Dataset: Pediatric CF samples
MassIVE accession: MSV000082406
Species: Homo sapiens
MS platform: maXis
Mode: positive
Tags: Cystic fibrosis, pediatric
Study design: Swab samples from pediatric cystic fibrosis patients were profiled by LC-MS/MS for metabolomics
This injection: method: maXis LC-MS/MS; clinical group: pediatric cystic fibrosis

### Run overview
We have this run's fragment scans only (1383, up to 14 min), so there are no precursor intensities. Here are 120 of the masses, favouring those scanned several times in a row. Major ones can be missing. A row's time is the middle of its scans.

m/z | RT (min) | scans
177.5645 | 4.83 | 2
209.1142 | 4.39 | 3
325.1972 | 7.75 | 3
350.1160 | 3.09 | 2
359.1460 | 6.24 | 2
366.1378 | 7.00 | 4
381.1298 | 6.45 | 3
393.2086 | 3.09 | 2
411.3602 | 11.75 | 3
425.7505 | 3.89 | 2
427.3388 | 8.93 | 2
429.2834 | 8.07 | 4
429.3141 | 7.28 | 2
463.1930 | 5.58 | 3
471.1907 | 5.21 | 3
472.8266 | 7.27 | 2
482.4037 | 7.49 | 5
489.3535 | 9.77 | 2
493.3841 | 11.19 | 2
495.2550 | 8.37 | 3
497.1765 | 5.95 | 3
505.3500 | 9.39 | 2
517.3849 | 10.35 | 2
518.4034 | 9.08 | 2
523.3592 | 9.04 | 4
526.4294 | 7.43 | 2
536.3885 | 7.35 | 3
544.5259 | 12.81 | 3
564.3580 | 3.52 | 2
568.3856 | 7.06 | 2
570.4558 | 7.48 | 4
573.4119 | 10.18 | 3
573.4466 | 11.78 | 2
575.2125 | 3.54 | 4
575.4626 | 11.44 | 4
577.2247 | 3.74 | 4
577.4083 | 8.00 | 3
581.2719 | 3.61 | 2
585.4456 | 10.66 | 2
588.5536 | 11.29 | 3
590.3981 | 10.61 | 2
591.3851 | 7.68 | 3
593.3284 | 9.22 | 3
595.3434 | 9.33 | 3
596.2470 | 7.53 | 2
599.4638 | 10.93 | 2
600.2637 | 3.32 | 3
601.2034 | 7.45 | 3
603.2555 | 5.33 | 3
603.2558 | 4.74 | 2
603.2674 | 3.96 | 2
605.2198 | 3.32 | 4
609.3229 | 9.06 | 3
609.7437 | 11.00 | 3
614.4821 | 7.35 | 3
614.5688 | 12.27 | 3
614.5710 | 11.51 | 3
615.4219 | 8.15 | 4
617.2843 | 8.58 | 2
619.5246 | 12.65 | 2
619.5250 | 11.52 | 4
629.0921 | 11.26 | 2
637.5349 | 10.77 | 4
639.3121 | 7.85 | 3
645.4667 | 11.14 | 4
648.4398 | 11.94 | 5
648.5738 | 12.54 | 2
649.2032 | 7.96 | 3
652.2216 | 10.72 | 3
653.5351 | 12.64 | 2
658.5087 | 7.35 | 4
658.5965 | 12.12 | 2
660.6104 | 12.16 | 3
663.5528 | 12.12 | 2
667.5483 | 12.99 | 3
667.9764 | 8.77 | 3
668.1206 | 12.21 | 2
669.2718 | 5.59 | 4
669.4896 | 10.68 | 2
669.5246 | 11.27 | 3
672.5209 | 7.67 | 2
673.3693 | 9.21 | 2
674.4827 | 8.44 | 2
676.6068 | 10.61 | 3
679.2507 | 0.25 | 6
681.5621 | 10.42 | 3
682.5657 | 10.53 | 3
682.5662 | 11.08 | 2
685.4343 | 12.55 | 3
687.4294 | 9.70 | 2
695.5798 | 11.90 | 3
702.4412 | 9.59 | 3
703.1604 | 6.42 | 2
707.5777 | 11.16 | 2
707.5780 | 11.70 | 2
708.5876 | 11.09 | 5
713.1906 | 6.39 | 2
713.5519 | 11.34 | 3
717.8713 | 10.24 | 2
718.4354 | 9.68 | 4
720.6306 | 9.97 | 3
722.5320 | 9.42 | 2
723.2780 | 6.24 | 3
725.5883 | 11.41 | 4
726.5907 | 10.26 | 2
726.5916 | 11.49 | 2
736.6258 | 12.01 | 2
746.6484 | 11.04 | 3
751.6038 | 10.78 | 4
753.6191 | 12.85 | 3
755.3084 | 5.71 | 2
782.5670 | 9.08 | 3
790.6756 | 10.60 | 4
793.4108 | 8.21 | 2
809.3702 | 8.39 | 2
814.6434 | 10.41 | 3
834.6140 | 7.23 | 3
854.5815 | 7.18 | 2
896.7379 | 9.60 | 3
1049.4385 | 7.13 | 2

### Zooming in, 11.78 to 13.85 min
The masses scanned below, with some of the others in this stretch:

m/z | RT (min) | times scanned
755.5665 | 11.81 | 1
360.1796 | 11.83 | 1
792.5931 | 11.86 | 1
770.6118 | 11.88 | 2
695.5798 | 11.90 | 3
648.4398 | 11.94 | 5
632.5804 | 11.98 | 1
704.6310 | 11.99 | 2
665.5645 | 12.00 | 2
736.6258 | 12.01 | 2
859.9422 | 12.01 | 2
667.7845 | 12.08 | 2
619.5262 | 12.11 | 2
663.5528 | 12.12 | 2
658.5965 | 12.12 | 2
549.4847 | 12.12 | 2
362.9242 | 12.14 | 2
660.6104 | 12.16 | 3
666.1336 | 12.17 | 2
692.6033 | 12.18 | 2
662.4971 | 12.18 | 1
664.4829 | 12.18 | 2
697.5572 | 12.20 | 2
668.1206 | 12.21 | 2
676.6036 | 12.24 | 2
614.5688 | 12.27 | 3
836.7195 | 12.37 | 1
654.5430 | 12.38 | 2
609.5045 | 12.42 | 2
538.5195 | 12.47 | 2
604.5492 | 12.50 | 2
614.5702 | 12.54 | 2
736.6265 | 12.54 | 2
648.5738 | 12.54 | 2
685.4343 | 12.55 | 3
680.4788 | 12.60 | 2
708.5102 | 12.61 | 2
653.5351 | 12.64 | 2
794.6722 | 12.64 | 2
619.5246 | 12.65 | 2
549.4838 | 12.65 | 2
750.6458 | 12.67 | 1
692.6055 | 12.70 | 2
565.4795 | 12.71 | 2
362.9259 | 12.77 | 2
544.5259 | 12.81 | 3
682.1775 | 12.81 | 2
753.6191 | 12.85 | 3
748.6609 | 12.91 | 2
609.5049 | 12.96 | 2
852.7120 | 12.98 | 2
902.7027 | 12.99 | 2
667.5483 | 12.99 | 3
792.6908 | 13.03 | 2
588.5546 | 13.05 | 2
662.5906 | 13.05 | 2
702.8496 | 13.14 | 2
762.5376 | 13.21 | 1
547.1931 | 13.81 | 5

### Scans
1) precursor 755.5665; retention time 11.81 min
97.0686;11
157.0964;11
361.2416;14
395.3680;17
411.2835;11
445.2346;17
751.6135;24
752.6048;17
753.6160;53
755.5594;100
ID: No confident match or formula.

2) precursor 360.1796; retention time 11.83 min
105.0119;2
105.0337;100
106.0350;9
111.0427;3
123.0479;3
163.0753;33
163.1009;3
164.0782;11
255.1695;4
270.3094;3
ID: Tentatively Di(propylene glycol) dibenzoate, CC(COCC(C)OC(=O)c1ccccc1)OC(=O)c1ccccc1 or a related isomer (C20H22O5, [M+NH4]+). Confidence 0.64. Class: Benzene and substituted derivatives. This scan alone may not settle the call.
Structure candidates for C20H22O5 [M+NH4]+, most likely first:
28% Di(propylene glycol) dibenzoate, CC(COCC(C)OC(=O)c1ccccc1)OC(=O)c1ccccc1
11% 2-(2-benzoyloxypropoxy)propyl benzoate, CC(COC(=O)c1ccccc1)OCC(C)OC(=O)c1ccccc1
8% 3-(3-benzoyloxypropoxy)propyl benzoate, O=C(OCCCOCCCOC(=O)c1ccccc1)c1ccccc1
6% 2-(1-benzoyloxypropan-2-yloxy)propyl benzoate, CC(COC(=O)c1ccccc1)OC(C)COC(=O)c1ccccc1
47% something else
Annotated peaks:
105.0337 C7H5O+
163.0753 C10H11O2+

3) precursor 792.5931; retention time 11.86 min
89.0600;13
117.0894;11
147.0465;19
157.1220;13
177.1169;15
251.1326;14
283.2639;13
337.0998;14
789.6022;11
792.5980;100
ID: Composition C44H83NNaO9+; not identified further. This ion alone may not settle the call.

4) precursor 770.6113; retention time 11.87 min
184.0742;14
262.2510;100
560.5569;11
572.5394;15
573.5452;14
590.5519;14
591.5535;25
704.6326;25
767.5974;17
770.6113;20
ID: Likely formula C44H83NO9 ([M+H]+, ion C44H84NO9+). Confidence 0.84. Class: Sphingolipids.
Annotated peaks:
262.2510 C18H32N+
572.5394 C38H70NO2+
573.5452 C35H73O5+
590.5519 C38H72NO3+
770.6113 precursor

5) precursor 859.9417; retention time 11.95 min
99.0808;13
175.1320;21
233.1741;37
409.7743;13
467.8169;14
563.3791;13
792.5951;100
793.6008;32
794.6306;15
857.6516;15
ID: Small ions: 99.0808 C6H11O+.

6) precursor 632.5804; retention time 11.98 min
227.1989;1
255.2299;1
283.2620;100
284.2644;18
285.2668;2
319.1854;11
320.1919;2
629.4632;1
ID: Tentatively CCCCCCCCCCCCCCCC(=O)OCCOCCOCCOCCOCCCCCCCCCCCCC or a related isomer (C37H74O6, [M+NH4]+). Confidence 0.52.
Structure candidates for C37H74O6 [M+NH4]+, most likely first:
39% CCCCCCCCCCCCCCCC(=O)OCCOCCOCCOCCOCCCCCCCCCCCCC
61% something else
Annotated peaks:
283.2620 C18H35O2+

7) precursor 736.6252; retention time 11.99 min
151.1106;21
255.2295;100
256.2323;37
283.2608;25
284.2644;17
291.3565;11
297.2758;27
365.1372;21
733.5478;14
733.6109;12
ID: No confident match or formula.

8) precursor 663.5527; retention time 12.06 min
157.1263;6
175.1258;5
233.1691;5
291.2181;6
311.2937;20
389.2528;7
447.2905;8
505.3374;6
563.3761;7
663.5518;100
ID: Ion formula probably C41H75O6+.

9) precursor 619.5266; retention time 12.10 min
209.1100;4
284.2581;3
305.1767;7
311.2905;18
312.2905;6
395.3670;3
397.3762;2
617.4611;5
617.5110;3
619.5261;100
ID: Ion formula probably C37H72NaO5+. This ion alone may not settle the call.

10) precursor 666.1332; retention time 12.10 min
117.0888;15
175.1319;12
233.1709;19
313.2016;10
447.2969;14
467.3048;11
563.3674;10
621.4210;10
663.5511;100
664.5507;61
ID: Not annotated.

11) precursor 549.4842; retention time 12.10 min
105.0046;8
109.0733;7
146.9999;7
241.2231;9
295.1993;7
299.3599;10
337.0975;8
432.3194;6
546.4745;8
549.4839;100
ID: Ion formula probably C33H66NaO4+. This ion alone may not settle the call.

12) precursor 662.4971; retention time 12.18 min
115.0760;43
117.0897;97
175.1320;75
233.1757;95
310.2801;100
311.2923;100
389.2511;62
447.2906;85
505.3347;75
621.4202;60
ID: Ion formula probably C39H68NO7+. Confidence 0.58.
Annotated peaks:
115.0760 C6H11O2+
117.0897 C6H13O2+
175.1320 C9H19O3+
233.1757 C15H23NO+•
311.2923 C20H39O2+
389.2511 C20H37O7+

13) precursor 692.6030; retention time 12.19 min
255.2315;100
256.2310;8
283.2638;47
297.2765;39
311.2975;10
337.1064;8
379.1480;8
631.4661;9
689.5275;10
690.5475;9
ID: Formula candidates: C39H82NO8+ 0.45.

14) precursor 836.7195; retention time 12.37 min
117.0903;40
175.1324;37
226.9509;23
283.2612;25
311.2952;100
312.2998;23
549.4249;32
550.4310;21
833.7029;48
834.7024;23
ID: Unknown.

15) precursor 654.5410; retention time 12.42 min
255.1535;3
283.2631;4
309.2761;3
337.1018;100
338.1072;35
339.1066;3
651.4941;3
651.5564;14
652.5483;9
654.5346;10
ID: Ion formula probably C40H73NNaO4+. This ion alone may not settle the call.

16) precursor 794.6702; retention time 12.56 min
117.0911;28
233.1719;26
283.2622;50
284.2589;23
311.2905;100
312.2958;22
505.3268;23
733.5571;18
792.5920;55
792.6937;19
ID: Small ions: 117.0911 C6H13O2+.

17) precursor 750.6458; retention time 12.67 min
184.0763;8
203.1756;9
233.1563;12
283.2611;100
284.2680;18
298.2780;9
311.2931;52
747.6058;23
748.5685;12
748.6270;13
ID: Formula candidates: C41H89N3O6P+ 0.09.

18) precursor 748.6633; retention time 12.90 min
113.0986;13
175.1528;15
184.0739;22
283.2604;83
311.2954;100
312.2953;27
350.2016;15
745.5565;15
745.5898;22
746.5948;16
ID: No annotation.

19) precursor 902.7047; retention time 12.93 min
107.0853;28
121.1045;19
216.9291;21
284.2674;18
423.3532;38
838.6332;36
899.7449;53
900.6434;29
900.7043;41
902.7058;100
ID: Small ions: 107.0853 C8H11+.

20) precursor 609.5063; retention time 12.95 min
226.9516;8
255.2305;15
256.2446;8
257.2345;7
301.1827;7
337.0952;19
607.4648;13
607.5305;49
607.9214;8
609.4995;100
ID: Unassigned.

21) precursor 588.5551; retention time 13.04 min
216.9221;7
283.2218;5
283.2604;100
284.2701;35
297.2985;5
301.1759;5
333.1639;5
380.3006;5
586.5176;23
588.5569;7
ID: Ion formula probably C35H74NO5+. This scan alone may not settle the call.

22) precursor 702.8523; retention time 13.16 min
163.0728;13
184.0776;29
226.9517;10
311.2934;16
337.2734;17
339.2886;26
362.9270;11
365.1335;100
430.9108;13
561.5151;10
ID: Probably not a sample metabolite as such: salt cluster ion, C7H14O21P2Na9+. This scan alone may not settle the call. Confidence 0.75.

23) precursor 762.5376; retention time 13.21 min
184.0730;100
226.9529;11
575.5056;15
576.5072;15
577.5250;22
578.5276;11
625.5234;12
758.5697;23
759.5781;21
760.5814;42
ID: ether phosphatidylcholine; PC O-36:7; C44H76NO7P; [M+H]+.
Annotated peaks:
184.0730 C5H15NO4P+
575.5056 C40H65NO+•
576.5072 C33H71NO4P+

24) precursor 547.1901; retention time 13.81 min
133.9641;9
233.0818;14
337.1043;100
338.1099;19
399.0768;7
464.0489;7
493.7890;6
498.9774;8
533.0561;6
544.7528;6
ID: Formula candidates: C26H31N2O11+ 0.09.

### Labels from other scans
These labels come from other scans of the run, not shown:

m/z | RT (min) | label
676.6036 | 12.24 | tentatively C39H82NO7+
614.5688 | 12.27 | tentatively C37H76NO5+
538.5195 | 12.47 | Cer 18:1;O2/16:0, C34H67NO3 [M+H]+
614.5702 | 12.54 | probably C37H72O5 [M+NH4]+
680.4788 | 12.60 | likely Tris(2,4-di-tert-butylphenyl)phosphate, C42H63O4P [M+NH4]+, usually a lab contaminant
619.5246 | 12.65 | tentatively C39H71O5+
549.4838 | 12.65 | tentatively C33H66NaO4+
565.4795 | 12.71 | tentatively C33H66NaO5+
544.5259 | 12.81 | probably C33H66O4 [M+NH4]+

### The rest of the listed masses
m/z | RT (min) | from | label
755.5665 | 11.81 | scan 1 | unassigned
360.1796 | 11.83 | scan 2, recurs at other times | tentatively Di(propylene glycol) dibenzoate or an isomer, C20H22O5 [M+NH4]+, usually a lab contaminant (perhaps background, or a peak's tail)
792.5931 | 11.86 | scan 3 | probably C44H83NNaO9+
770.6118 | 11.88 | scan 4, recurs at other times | probably C44H83NO9 [M+H]+ (perhaps background, or a peak's tail)
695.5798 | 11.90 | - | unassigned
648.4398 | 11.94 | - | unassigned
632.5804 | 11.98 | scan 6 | tentatively CCCCCCCCCCCCCCCC(=O)OCCOCCOCCOCCOCCCCCCCCCCCCC or an isomer, C37H74O6 [M+NH4]+, usually a lab contaminant
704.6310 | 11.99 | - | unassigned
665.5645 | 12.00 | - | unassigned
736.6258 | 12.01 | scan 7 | unassigned
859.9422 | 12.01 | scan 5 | unassigned
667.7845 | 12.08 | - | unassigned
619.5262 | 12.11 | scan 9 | tentatively C37H72NaO5+
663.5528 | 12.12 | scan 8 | tentatively C41H75O6+
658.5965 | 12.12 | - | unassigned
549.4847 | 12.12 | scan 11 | tentatively C33H66NaO4+
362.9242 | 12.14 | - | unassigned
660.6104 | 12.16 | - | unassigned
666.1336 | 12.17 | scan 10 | unassigned
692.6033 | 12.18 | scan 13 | unassigned
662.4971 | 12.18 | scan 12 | tentatively C39H68NO7+
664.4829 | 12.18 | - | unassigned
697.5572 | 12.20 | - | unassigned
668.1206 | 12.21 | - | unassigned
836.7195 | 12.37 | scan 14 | unassigned
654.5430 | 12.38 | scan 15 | tentatively C40H73NNaO4+
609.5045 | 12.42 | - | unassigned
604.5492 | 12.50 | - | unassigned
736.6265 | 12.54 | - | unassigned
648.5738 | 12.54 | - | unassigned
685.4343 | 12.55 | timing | probably [M+Na]+ of the molecule that gives 680.4788 (likely Tris(2,4-di-tert-butylphenyl)phosphate), usually a lab contaminant
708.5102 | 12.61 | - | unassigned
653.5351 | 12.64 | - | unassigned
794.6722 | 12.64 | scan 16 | unassigned
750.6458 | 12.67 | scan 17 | unassigned
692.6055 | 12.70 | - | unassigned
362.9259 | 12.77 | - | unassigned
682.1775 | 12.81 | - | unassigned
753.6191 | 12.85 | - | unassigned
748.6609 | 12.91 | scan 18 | unassigned
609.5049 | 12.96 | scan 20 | unassigned
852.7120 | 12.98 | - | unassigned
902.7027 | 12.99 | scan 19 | unassigned
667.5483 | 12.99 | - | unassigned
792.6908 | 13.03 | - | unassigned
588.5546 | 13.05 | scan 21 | tentatively C35H74NO5+
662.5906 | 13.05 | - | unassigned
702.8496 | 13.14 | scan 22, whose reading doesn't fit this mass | unassigned
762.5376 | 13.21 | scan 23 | PC O-36:7, C44H76NO7P [M+H]+
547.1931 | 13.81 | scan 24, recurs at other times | unassigned (perhaps background, or a peak's tail)

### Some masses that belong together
- At 12.60 min, 2 masses probably come from one molecule, likely Tris(2,4-di-tert-butylphenyl)phosphate (C42H63O4P), usually a lab contaminant: 680.4788 [M+NH4]+ and 685.4343 [M+Na]+.